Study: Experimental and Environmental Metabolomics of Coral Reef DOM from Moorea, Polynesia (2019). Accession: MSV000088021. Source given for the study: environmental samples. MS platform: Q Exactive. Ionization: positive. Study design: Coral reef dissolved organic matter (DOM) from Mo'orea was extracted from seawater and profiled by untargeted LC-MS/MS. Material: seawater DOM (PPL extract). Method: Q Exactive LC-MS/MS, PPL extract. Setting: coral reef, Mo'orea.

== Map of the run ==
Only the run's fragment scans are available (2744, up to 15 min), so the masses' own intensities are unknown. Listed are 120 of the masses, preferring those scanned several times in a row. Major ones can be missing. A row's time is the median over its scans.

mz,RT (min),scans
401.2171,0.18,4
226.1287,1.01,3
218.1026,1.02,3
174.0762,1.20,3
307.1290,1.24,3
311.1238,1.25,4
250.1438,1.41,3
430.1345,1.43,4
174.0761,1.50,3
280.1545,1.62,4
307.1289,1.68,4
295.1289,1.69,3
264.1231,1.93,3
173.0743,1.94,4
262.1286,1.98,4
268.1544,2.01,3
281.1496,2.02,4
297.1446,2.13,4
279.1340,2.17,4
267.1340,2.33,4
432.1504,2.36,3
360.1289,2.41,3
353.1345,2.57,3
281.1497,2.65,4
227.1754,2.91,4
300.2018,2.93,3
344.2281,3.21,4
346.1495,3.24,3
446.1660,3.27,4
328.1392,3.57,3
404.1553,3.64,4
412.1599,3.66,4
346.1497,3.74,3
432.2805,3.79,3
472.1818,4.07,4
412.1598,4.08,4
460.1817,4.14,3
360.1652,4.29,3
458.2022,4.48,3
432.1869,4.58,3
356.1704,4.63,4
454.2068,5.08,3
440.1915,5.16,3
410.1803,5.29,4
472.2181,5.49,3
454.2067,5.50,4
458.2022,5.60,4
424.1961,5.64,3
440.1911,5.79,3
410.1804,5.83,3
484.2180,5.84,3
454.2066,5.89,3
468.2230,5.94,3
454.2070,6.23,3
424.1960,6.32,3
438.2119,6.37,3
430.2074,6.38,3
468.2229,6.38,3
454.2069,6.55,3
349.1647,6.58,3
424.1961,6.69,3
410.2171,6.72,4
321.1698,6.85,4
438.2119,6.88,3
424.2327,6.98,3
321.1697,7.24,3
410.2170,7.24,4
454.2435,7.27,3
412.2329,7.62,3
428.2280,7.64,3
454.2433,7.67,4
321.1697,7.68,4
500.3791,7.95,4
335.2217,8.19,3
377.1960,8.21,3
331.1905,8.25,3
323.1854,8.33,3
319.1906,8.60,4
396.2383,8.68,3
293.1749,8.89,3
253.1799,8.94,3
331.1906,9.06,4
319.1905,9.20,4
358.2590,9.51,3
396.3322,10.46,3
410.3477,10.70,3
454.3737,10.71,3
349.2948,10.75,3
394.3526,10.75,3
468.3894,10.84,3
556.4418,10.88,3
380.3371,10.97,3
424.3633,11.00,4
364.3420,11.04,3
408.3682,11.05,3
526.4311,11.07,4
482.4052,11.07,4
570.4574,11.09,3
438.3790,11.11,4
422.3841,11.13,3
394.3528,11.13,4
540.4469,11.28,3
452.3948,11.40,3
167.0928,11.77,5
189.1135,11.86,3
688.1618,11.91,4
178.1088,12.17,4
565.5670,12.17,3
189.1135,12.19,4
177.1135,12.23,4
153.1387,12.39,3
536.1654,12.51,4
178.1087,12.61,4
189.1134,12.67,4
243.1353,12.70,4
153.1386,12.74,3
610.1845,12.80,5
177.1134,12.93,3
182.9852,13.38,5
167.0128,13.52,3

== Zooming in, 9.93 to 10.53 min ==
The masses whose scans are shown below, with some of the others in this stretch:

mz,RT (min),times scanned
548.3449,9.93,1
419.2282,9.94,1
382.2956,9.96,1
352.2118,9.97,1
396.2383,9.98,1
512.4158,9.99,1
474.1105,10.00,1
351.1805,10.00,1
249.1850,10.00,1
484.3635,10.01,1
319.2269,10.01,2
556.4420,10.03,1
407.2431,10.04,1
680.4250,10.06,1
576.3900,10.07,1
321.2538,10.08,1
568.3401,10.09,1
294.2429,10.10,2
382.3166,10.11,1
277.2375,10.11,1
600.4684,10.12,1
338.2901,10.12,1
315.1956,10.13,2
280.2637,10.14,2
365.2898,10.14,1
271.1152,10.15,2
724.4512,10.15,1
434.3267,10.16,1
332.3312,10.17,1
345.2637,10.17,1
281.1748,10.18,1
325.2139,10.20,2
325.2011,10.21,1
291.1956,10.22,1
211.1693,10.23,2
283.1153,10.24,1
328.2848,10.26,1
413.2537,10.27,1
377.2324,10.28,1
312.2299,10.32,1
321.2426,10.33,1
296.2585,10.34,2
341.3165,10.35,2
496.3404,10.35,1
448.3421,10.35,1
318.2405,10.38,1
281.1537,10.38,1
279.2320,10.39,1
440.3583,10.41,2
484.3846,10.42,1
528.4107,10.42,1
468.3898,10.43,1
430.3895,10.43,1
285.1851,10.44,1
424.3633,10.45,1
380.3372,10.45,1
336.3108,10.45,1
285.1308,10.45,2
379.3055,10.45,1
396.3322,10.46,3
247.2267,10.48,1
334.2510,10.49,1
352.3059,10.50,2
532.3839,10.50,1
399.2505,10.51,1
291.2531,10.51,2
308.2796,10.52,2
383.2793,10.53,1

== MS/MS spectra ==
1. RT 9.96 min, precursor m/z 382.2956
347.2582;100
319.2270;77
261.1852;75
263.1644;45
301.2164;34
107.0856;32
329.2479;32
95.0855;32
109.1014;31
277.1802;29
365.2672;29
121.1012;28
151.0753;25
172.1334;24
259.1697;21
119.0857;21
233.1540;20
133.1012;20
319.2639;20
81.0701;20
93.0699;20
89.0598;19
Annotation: The ion is C22H40NO4+.
Fragment ions:
  81.0701 = C6H9+
  93.0699 = C7H9+
  95.0855 = C7H11+
  107.0856 = C8H11+
  109.1014 = C8H13+
  119.0857 = C9H11+
  121.1012 = C9H13+
  151.0753 = C9H11O2+
  172.1334 = C9H18NO2+
  301.2164 = C20H29O2+
  319.2270 = C20H31O3+
  319.2639 = C21H35O2+ (loss of CH5NO2)
  329.2479 = C22H33O2+ (loss of 2 H2O + NH3)
  347.2582 = C22H35O3+ (loss of H2O + NH3)

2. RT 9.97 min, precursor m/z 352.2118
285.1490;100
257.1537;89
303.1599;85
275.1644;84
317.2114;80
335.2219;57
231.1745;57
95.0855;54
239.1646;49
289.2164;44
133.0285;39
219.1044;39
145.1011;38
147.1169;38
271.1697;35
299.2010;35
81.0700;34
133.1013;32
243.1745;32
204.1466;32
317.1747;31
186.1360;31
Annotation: The ion is C19H30NO5+.
Fragment ions:
  81.0700 = C6H9+
  95.0855 = C7H11+
  133.0285 = C8H5O2+
  147.1169 = C11H15+
  219.1044 = C16H13N+•
  231.1745 = C16H23O+
  239.1646 = C14H23O3+
  243.1745 = C17H23O+
  257.1537 = C17H21O2+
  271.1697 = C18H23O2+
  275.1644 = C17H23O3+ (loss of C2H7NO2)
  285.1490 = C18H21O3+
  303.1599 = C18H23O4+
  317.1747 = C19H25O4+ (loss of H2O + NH3)

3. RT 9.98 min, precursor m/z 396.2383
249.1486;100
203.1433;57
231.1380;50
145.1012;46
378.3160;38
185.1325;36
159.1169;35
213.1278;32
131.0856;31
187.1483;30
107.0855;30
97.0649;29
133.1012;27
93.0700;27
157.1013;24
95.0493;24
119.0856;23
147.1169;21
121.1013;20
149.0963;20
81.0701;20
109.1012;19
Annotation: Likely formula C21H30O6 ([M+NH4]+, ion C21H34NO6+).
Fragment ions:
  81.0701 = C6H9+
  93.0700 = C7H9+
  95.0493 = C6H7O+
  97.0649 = C6H9O+
  107.0855 = C8H11+
  109.1012 = C8H13+
  119.0856 = C9H11+
  121.1013 = C9H13+
  131.0856 = C10H11+
  147.1169 = C11H15+
  149.0963 = C10H13O+
  157.1013 = C12H13+
  159.1169 = C12H15+
  185.1325 = C14H17+
  187.1483 = C14H19+
  203.1433 = C14H19O+
  213.1278 = C15H17O+
  231.1380 = C15H19O2+
  249.1486 = C15H21O3+

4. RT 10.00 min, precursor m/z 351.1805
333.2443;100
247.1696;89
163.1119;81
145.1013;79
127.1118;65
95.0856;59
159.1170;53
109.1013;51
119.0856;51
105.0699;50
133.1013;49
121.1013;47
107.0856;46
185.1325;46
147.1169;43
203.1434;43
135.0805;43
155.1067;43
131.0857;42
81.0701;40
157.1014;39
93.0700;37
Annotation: Likely formula C19H26O6 ([M+H]+, ion C19H27O6+).
Fragment ions:
  81.0701 = C6H9+
  93.0700 = C7H9+
  95.0856 = C7H11+
  105.0699 = C8H9+
  107.0856 = C8H11+
  109.1013 = C8H13+
  119.0856 = C9H11+
  121.1013 = C9H13+
  127.1118 = C8H15O+
  131.0857 = C10H11+
  135.0805 = C9H11O+
  147.1169 = C11H15+
  155.1067 = C9H15O2+
  157.1014 = C12H13+
  159.1170 = C12H15+
  163.1119 = C11H15O+
  185.1325 = C14H17+
  203.1434 = C14H19O+
  247.1696 = C16H23O2+

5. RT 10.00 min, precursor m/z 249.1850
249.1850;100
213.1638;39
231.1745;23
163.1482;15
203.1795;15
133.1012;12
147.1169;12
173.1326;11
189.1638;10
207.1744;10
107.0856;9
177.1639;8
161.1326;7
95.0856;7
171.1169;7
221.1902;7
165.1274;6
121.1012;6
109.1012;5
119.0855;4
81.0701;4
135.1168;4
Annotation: The ion is C16H25O2+.
Fragment ions:
  81.0701 = C6H9+
  95.0856 = C7H11+
  107.0856 = C8H11+
  109.1012 = C8H13+
  119.0855 = C9H11+
  121.1012 = C9H13+
  135.1168 = C10H15+
  147.1169 = C11H15+
  161.1326 = C12H17+ (loss of C4H8O2)
  163.1482 = C12H19+ (loss of C4H6O2)
  165.1274 = C11H17O+ (loss of C5H8O)
  171.1169 = C13H15+
  173.1326 = C13H17+ (loss of C3H8O2)
  177.1639 = C13H21+ (loss of C3H4O2)
  189.1638 = C14H21+ (loss of C2H4O2)
  203.1795 = C15H23+ (loss of CH2O2)
  207.1744 = C14H23O+ (loss of C2H2O)
  213.1638 = C16H21+ (loss of 2 H2O)
  221.1902 = C15H25O+ (loss of CO)
  231.1745 = C16H23O+ (loss of H2O)
  249.1850 = C16H25O2+ (precursor)

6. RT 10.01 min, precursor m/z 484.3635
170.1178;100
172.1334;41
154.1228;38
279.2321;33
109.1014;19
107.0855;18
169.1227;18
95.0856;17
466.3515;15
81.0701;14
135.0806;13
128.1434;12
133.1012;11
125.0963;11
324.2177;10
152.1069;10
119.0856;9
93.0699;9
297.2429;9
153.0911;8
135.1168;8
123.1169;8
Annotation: Likely formula C27H49NO6 ([M+H]+, ion C27H50NO6+).
Fragment ions:
  81.0701 = C6H9+
  93.0699 = C7H9+
  95.0856 = C7H11+
  107.0855 = C8H11+
  109.1014 = C8H13+
  119.0856 = C9H11+
  123.1169 = C9H15+
  125.0963 = C8H13O+
  128.1434 = C8H18N+
  135.0806 = C9H11O+
  135.1168 = C10H15+
  152.1069 = C9H14NO+
  153.0911 = C9H13O2+
  154.1228 = C9H16NO+
  169.1227 = C10H17O2+
  170.1178 = C9H16NO2+
  172.1334 = C9H18NO2+
  279.2321 = C18H31O2+
  297.2429 = C18H33O3+
  324.2177 = C18H30NO4+

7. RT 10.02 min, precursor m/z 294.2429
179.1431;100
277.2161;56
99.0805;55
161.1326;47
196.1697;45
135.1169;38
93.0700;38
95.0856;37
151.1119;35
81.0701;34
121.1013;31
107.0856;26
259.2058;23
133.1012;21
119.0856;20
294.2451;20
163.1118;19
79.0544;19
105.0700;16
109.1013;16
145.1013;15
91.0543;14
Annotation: The ion is C18H32NO2+.
Fragment ions:
  79.0544 = C6H7+
  81.0701 = C6H9+
  91.0543 = C7H7+
  93.0700 = C7H9+
  95.0856 = C7H11+
  99.0805 = C6H11O+
  105.0700 = C8H9+
  107.0856 = C8H11+
  109.1013 = C8H13+
  119.0856 = C9H11+
  121.1013 = C9H13+
  135.1169 = C10H15+
  151.1119 = C10H15O+
  161.1326 = C12H17+
  163.1118 = C11H15O+
  179.1431 = C12H19O+
  196.1697 = C12H22NO+ (loss of C6H10O)
  259.2058 = C18H27O+ (loss of H2O + NH3)
  277.2161 = C18H29O2+ (loss of NH3)
  294.2451 = C18H32NO2+ (precursor)

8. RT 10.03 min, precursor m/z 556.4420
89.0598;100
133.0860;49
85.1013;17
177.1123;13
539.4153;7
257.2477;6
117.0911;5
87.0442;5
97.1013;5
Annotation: The ion is C28H62NO9+. Likely class: Organooxygen compounds.
Fragment ions:
  85.1013 = C6H13+
  87.0442 = C4H7O2+
  89.0598 = C4H9O2+
  97.1013 = C7H13+
  117.0911 = C6H13O2+
  177.1123 = C8H17O4+
  257.2477 = C16H33O2+
  539.4153 = C28H59O9+ (loss of NH3)

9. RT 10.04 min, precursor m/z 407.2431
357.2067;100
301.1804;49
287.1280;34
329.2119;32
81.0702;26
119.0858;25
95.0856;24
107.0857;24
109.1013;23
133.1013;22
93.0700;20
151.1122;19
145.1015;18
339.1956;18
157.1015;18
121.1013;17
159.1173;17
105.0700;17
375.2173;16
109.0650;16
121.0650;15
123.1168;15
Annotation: Likely formula C23H34O6 ([M+H]+, ion C23H35O6+).
Fragment ions:
  81.0702 = C6H9+
  93.0700 = C7H9+
  95.0856 = C7H11+
  105.0700 = C8H9+
  107.0857 = C8H11+
  109.0650 = C7H9O+
  109.1013 = C8H13+
  119.0858 = C9H11+
  121.0650 = C8H9O+
  121.1013 = C9H13+
  123.1168 = C9H15+
  151.1122 = C10H15O+
  157.1015 = C12H13+
  159.1173 = C12H15+
  301.1804 = C19H25O3+
  329.2119 = C21H29O3+ (loss of C2H6O3)
  339.1956 = C22H27O3+
  357.2067 = C22H29O4+
  375.2173 = C22H31O5+ (loss of CH4O)

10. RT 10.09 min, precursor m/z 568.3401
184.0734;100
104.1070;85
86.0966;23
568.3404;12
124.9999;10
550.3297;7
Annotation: [M+H]+ of LPC 22:6, C30H50NO7P (rule-based lipid annotation).
Fragment ions:
  86.0966 = C5H12N+
  104.1070 = C5H14NO+
  124.9999 = C2H6O4P+
  184.0734 = C5H15NO4P+
  550.3297 = C30H49NO6P+ (loss of H2O)
  568.3404 = C30H51NO7P+ (precursor)

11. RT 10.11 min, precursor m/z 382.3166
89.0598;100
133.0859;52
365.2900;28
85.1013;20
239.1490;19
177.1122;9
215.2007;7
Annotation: Likely formula C19H40O6 ([M+NH4]+, ion C19H44NO6+).
Fragment ions:
  85.1013 = C6H13+
  89.0598 = C4H9O2+
  177.1122 = C8H17O4+
  239.1490 = C10H23O6+
  365.2900 = C19H41O6+ (loss of NH3)

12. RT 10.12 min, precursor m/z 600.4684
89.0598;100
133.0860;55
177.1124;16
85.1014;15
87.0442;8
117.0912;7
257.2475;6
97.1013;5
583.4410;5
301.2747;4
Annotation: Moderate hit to Polidocanol, C(COCCOCCOCCCCCCCCCCCC)OCCOCCOCCOCCOCCOCCO; C30H62O10 as [M+NH4]+. The formula is firmer than the structure. Chain isomers are possible. Class: Organooxygen compounds.
Fragment ions:
  85.1014 = C6H13+
  87.0442 = C4H7O2+
  89.0598 = C4H9O2+
  97.1013 = C7H13+
  117.0912 = C6H13O2+
  177.1124 = C8H17O4+
  257.2475 = C16H33O2+
  301.2747 = C18H37O3+
  583.4410 = C30H63O10+ (loss of NH3)

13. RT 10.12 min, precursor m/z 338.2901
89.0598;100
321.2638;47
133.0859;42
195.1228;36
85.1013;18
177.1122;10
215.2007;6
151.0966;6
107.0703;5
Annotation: Likely formula C17H36O5 ([M+NH4]+, ion C17H40NO5+). Likely class: Organooxygen compounds.
Possible structures for C17H36O5 [M+NH4]+ (probability):
  2-[2-[2-(2-nonoxyethoxy)ethoxy]ethoxy]ethanol, CCCCCCCCCOCCOCCOCCOCCO (0.34)
  2-[2-[2-[2-(7-methyloctoxy)ethoxy]ethoxy]ethoxy]ethanol, CC(C)CCCCCCOCCOCCOCCOCCO (0.06)
  something else (0.60)
Fragment ions:
  85.1013 = C6H13+
  107.0703 = C4H11O3+
  151.0966 = C6H15O4+
  195.1228 = C8H19O5+
  321.2638 = C17H37O5+ (loss of NH3)

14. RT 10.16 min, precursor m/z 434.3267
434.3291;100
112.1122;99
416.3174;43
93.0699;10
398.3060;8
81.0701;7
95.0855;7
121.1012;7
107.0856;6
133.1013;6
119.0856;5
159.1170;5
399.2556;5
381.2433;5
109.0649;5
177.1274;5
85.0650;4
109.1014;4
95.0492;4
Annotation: The ion is C26H44NO4+.
Fragment ions:
  81.0701 = C6H9+
  85.0650 = C5H9O+
  93.0699 = C7H9+
  95.0492 = C6H7O+
  95.0855 = C7H11+
  107.0856 = C8H11+
  109.0649 = C7H9O+
  109.1014 = C8H13+
  112.1122 = C7H14N+
  119.0856 = C9H11+
  121.1012 = C9H13+
  159.1170 = C12H15+
  177.1274 = C12H17O+
  398.3060 = C26H40NO2+ (loss of 2 H2O)
  416.3174 = C26H42NO3+ (loss of H2O)
  434.3291 = C26H44NO4+ (precursor)

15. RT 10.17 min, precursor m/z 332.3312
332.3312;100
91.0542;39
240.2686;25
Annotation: The ion is C23H42N+.
Fragment ions:
  91.0542 = C7H7+
  240.2686 = C16H34N+ (loss of C7H8)
  332.3312 = C23H42N+ (precursor)

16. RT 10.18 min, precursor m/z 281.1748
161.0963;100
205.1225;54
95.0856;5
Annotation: Likely formula C16H24O4 ([M+H]+, ion C16H25O4+).
Possible structures for C16H24O4 [M+H]+ (probability):
  COCCOCCOC(=O)c1ccc(C(C)(C)C)cc1 (in silico) (0.18)
  something else (0.82)
Fragment ions:
  95.0856 = C7H11+
  161.0963 = C11H13O+
  205.1225 = C13H17O2+ (loss of C3H8O2)

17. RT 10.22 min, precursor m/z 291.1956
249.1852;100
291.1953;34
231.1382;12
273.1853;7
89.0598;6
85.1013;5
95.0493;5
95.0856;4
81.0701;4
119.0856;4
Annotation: The ion is C18H27O3+.
Fragment ions:
  81.0701 = C6H9+
  85.1013 = C6H13+
  95.0493 = C6H7O+
  95.0856 = C7H11+
  119.0856 = C9H11+
  231.1382 = C15H19O2+ (loss of C3H8O)
  249.1852 = C16H25O2+ (loss of C2H2O)
  273.1853 = C18H25O2+ (loss of H2O)
  291.1953 = C18H27O3+ (precursor)

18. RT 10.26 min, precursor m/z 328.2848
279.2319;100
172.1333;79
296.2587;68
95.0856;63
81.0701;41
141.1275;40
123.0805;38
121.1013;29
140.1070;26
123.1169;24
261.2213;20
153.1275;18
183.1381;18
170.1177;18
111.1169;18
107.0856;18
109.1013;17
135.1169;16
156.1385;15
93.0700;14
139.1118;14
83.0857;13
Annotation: The ion is C19H38NO3+.
Fragment ions:
  81.0701 = C6H9+
  83.0857 = C6H11+
  93.0700 = C7H9+
  95.0856 = C7H11+
  107.0856 = C8H11+
  109.1013 = C8H13+
  111.1169 = C8H15+
  121.1013 = C9H13+
  123.0805 = C8H11O+
  123.1169 = C9H15+
  135.1169 = C10H15+
  139.1118 = C9H15O+
  140.1070 = C8H14NO+
  141.1275 = C9H17O+
  153.1275 = C10H17O+
  156.1385 = C9H18NO+
  170.1177 = C9H16NO2+
  172.1333 = C9H18NO2+
  183.1381 = C11H19O2+
  261.2213 = C18H29O+
  279.2319 = C18H31O2+
  296.2587 = C18H34NO2+ (loss of CH4O)

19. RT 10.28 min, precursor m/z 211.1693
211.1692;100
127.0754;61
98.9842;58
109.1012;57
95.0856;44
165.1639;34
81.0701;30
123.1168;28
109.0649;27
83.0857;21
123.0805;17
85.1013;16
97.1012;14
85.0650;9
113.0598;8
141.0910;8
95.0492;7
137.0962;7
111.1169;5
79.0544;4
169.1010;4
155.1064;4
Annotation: Likely formula C13H22O2 ([M+H]+, ion C13H23O2+).
Fragment ions:
  79.0544 = C6H7+
  81.0701 = C6H9+
  83.0857 = C6H11+
  85.0650 = C5H9O+
  85.1013 = C6H13+
  95.0492 = C6H7O+
  95.0856 = C7H11+
  97.1012 = C7H13+
  109.0649 = C7H9O+
  109.1012 = C8H13+
  111.1169 = C8H15+
  113.0598 = C6H9O2+ (loss of C7H14)
  123.0805 = C8H11O+ (loss of C5H12O)
  123.1168 = C9H15+ (loss of C4H8O2)
  127.0754 = C7H11O2+ (loss of C6H12)
  137.0962 = C9H13O+ (loss of C4H10O)
  141.0910 = C8H13O2+ (loss of C5H10)
  155.1064 = C9H15O2+ (loss of C4H8)
  165.1639 = C12H21+ (loss of CH2O2)
  211.1692 = C13H23O2+ (precursor)

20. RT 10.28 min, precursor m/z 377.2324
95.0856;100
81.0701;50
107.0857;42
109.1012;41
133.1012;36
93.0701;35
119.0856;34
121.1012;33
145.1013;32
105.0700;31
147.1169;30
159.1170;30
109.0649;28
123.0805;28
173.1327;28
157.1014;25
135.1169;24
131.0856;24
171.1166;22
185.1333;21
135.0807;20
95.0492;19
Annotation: The ion is C22H33O5+.
Fragment ions:
  81.0701 = C6H9+
  93.0701 = C7H9+
  95.0492 = C6H7O+
  95.0856 = C7H11+
  105.0700 = C8H9+
  107.0857 = C8H11+
  109.0649 = C7H9O+
  109.1012 = C8H13+
  119.0856 = C9H11+
  121.1012 = C9H13+
  123.0805 = C8H11O+
  131.0856 = C10H11+
  135.0807 = C9H11O+
  135.1169 = C10H15+
  147.1169 = C11H15+
  157.1014 = C12H13+
  159.1170 = C12H15+
  171.1166 = C13H15+
  173.1327 = C13H17+
  185.1333 = C14H17+

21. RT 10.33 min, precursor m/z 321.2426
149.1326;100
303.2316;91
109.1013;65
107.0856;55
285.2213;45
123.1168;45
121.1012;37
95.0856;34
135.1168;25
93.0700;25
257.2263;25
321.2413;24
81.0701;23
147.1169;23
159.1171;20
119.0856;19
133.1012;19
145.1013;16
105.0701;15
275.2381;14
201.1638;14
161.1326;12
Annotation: Likely formula C20H32O3 ([M+H]+, ion C20H33O3+). Likely class: Prenol lipids.
Fragment ions:
  81.0701 = C6H9+
  93.0700 = C7H9+
  95.0856 = C7H11+
  105.0701 = C8H9+
  107.0856 = C8H11+
  109.1013 = C8H13+
  119.0856 = C9H11+
  121.1012 = C9H13+
  123.1168 = C9H15+
  135.1168 = C10H15+
  147.1169 = C11H15+
  149.1326 = C11H17+
  159.1171 = C12H15+
  161.1326 = C12H17+
  201.1638 = C15H21+
  257.2263 = C19H29+ (loss of CH2O2 + H2O)
  275.2381 = C19H31O+ (loss of CH2O2)
  285.2213 = C20H29O+ (loss of 2 H2O)
  303.2316 = C20H31O2+ (loss of H2O)
  321.2413 = C20H33O3+ (precursor)

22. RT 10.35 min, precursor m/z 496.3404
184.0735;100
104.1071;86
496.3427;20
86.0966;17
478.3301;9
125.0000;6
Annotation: [M+H]+ of LPC 16:0, C24H50NO7P (rule-based lipid annotation).
Fragment ions:
  86.0966 = C5H12N+
  104.1071 = C5H14NO+
  125.0000 = C2H6O4P+
  184.0735 = C5H15NO4P+
  478.3301 = C24H49NO6P+ (loss of H2O)
  496.3427 = C24H51NO7P+ (precursor)

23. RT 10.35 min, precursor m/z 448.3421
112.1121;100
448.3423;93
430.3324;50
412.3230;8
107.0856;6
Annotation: The ion is C27H46NO4+. Likely class: Steroids and steroid derivatives.
Fragment ions:
  107.0856 = C8H11+
  112.1121 = C7H14N+
  430.3324 = C27H44NO3+ (loss of H2O)
  448.3423 = C27H46NO4+ (precursor)

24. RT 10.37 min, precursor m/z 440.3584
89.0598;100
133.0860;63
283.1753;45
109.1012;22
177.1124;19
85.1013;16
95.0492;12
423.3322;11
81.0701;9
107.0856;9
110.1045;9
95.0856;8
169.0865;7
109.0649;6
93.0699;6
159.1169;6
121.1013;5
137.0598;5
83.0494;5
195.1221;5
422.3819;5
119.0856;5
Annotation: Likely formula C22H46O7 ([M+NH4]+, ion C22H50NO7+).
Possible structures for C22H46O7 [M+NH4]+ (probability):
  CCCCCCCCCCOCCOCCOCCOCCOCCOCCO (0.44)
  CC(C)CCCCCCCOCCOCCOCCOCCOCCOCCO (0.05)
  something else (0.51)
Fragment ions:
  81.0701 = C6H9+
  83.0494 = C5H7O+
  85.1013 = C6H13+
  89.0598 = C4H9O2+
  93.0699 = C7H9+
  95.0492 = C6H7O+
  95.0856 = C7H11+
  107.0856 = C8H11+
  109.0649 = C7H9O+
  109.1012 = C8H13+
  119.0856 = C9H11+
  121.1013 = C9H13+
  137.0598 = C8H9O2+
  159.1169 = C12H15+
  169.0865 = C9H13O3+
  177.1124 = C8H17O4+
  195.1221 = C8H19O5+
  283.1753 = C12H27O7+
  423.3322 = C22H47O7+ (loss of NH3)

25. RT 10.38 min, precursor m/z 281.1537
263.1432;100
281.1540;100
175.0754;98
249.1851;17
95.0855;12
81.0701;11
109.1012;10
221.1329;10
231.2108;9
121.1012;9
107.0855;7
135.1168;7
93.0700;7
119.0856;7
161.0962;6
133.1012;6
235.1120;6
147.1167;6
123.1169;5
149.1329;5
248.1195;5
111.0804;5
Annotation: The ion is C19H21O2+.
Fragment ions:
  81.0701 = C6H9+
  93.0700 = C7H9+
  95.0855 = C7H11+
  107.0855 = C8H11+
  109.1012 = C8H13+
  111.0804 = C7H11O+
  119.0856 = C9H11+
  121.1012 = C9H13+
  123.1169 = C9H15+
  135.1168 = C10H15+
  147.1167 = C11H15+
  149.1329 = C11H17+
  161.0962 = C11H13O+
  175.0754 = C11H11O2+
  221.1329 = C17H17+ (loss of C2H4O2)
  235.1120 = C17H15O+ (loss of C2H6O)
  263.1432 = C19H19O+ (loss of H2O)
  281.1540 = C19H21O2+ (precursor)

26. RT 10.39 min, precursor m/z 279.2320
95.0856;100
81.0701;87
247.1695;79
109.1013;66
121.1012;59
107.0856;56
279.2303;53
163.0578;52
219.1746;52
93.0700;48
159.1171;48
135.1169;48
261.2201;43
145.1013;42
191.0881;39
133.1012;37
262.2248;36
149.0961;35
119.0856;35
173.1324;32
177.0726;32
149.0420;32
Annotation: The ion is C18H31O2+.
Fragment ions:
  81.0701 = C6H9+
  93.0700 = C7H9+
  95.0856 = C7H11+
  107.0856 = C8H11+
  109.1013 = C8H13+
  119.0856 = C9H11+
  121.1012 = C9H13+
  135.1169 = C10H15+
  149.0961 = C10H13O+
  219.1746 = C15H23O+ (loss of C3H8O)
  279.2303 = C18H31O2+ (precursor)

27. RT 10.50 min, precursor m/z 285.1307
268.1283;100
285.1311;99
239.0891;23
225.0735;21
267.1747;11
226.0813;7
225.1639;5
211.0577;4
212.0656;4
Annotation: Best ion formula, uncertain: C18H21OS+.
Fragment ions:
  211.0577 = C14H11S+ (loss of C4H10O)
  225.0735 = C15H13S+ (loss of C3H8O)
  225.1639 = C17H21+ (loss of COS)
  239.0891 = C16H15S+ (loss of C2H6O)
  268.1283 = C18H20S+•
  285.1311 = C18H21OS+ (precursor)

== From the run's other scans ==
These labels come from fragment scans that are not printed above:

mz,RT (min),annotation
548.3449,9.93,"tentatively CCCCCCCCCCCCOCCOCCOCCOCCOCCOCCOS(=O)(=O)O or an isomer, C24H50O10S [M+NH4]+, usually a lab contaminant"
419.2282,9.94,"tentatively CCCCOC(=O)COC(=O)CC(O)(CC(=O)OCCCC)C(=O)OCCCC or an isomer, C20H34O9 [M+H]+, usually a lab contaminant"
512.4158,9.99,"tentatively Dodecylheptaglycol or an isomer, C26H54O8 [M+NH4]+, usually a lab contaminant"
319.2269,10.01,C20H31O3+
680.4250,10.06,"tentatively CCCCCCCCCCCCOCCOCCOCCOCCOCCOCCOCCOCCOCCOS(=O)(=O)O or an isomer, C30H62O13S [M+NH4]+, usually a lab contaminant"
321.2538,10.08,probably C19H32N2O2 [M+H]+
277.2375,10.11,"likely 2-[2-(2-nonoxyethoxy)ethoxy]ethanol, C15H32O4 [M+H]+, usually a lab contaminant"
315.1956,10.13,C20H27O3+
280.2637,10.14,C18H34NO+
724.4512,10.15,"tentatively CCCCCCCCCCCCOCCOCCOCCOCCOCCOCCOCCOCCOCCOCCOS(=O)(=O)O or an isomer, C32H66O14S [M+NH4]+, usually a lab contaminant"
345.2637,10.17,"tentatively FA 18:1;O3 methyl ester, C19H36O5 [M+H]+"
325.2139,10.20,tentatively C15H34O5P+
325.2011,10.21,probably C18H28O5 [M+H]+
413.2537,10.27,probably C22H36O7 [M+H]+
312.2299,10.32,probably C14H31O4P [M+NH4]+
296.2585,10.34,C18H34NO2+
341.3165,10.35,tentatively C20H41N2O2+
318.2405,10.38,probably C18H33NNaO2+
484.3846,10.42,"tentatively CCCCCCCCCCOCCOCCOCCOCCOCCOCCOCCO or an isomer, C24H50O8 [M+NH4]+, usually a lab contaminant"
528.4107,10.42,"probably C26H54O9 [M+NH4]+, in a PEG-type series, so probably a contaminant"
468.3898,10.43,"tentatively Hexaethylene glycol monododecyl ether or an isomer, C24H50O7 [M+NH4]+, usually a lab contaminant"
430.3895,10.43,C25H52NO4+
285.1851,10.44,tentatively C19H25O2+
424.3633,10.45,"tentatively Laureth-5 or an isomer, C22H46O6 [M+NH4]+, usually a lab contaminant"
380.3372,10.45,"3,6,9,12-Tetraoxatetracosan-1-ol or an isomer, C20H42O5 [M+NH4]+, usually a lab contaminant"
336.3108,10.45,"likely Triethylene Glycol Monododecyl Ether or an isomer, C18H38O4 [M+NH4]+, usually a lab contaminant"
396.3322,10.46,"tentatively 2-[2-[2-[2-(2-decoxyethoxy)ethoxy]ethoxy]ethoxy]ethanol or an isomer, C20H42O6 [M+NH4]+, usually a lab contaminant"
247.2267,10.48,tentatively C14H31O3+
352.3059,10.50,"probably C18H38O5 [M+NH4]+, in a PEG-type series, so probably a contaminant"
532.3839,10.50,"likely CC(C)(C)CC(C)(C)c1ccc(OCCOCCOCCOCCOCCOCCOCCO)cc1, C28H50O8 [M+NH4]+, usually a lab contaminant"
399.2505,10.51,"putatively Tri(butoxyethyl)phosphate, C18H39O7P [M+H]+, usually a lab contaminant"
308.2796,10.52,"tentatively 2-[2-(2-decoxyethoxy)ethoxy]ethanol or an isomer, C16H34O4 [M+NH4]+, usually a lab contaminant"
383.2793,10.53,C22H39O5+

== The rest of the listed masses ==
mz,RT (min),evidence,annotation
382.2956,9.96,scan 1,C22H40NO4+
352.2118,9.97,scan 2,C19H30NO5+
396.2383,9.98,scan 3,probably C21H30O6 [M+NH4]+
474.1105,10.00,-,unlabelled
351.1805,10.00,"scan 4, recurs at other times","probably C19H26O6 [M+H]+ (perhaps background, or a peak's tail)"
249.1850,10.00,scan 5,C16H25O2+
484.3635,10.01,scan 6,probably C27H49NO6 [M+H]+
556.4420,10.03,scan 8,"C28H62NO9+, in a PEG-type series, so probably a contaminant"
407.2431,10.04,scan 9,probably C23H34O6 [M+H]+
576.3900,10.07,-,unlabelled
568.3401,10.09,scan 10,"LPC 22:6, C30H50NO7P [M+H]+"
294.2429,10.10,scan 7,C18H32NO2+
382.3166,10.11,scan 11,probably C19H40O6 [M+NH4]+
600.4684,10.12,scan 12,"tentatively Polidocanol or an isomer, C30H62O10 [M+NH4]+, usually a lab contaminant"
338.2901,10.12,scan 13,probably C17H36O5 [M+NH4]+
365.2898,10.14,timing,probably [M+H]+ of the molecule that gives 382.3166 (C19H40O6)
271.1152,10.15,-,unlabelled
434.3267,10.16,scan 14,C26H44NO4+
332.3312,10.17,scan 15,C23H42N+
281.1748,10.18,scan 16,probably C16H24O4 [M+H]+
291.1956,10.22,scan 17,C18H27O3+
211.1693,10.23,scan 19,probably C13H22O2 [M+H]+
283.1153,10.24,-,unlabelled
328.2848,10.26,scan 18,C19H38NO3+
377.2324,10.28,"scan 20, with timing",probably [M+H-2H2O]+ of the molecule that gives 413.2537 (C22H36O7)
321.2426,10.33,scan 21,probably C20H32O3 [M+H]+
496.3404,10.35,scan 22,"LPC 16:0, C24H50NO7P [M+H]+"
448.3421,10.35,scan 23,C27H46NO4+
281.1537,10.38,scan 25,C19H21O2+
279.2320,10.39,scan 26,C18H31O2+
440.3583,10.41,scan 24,"probably C22H46O7 [M+NH4]+, in a PEG-type series, so probably a contaminant"
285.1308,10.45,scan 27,tentatively C18H21OS+
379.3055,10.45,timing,"probably [M+H]+ of the molecule that gives 396.3322 (C20H42O6), usually a lab contaminant"
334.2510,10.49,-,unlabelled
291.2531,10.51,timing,"probably [M+H]+ of the molecule that gives 308.2796 (tentatively 2-[2-(2-decoxyethoxy)ethoxy]ethanol or an isomer), usually a lab contaminant"

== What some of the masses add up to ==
- At 10.11 min, 2 masses probably come from one molecule, C19H40O6: 382.3166 [M+NH4]+ and 365.2898 [M+H]+.
- At 10.27 min, 2 masses probably come from one molecule, C22H36O7: 413.2537 [M+H]+ and 377.2324 [M+H-2H2O]+.
- At 10.46 min, 2 masses probably come from one molecule, tentatively 2-[2-[2-[2-(2-decoxyethoxy)ethoxy]ethoxy]ethoxy]ethanol or an isomer (C20H42O6), usually a lab contaminant: 396.3322 [M+NH4]+ and 379.3055 [M+H]+.
- At 10.52 min, 2 masses probably come from one molecule, tentatively 2-[2-(2-decoxyethoxy)ethoxy]ethanol or an isomer (C16H34O4), usually a lab contaminant: 308.2796 [M+NH4]+ and 291.2531 [M+H]+.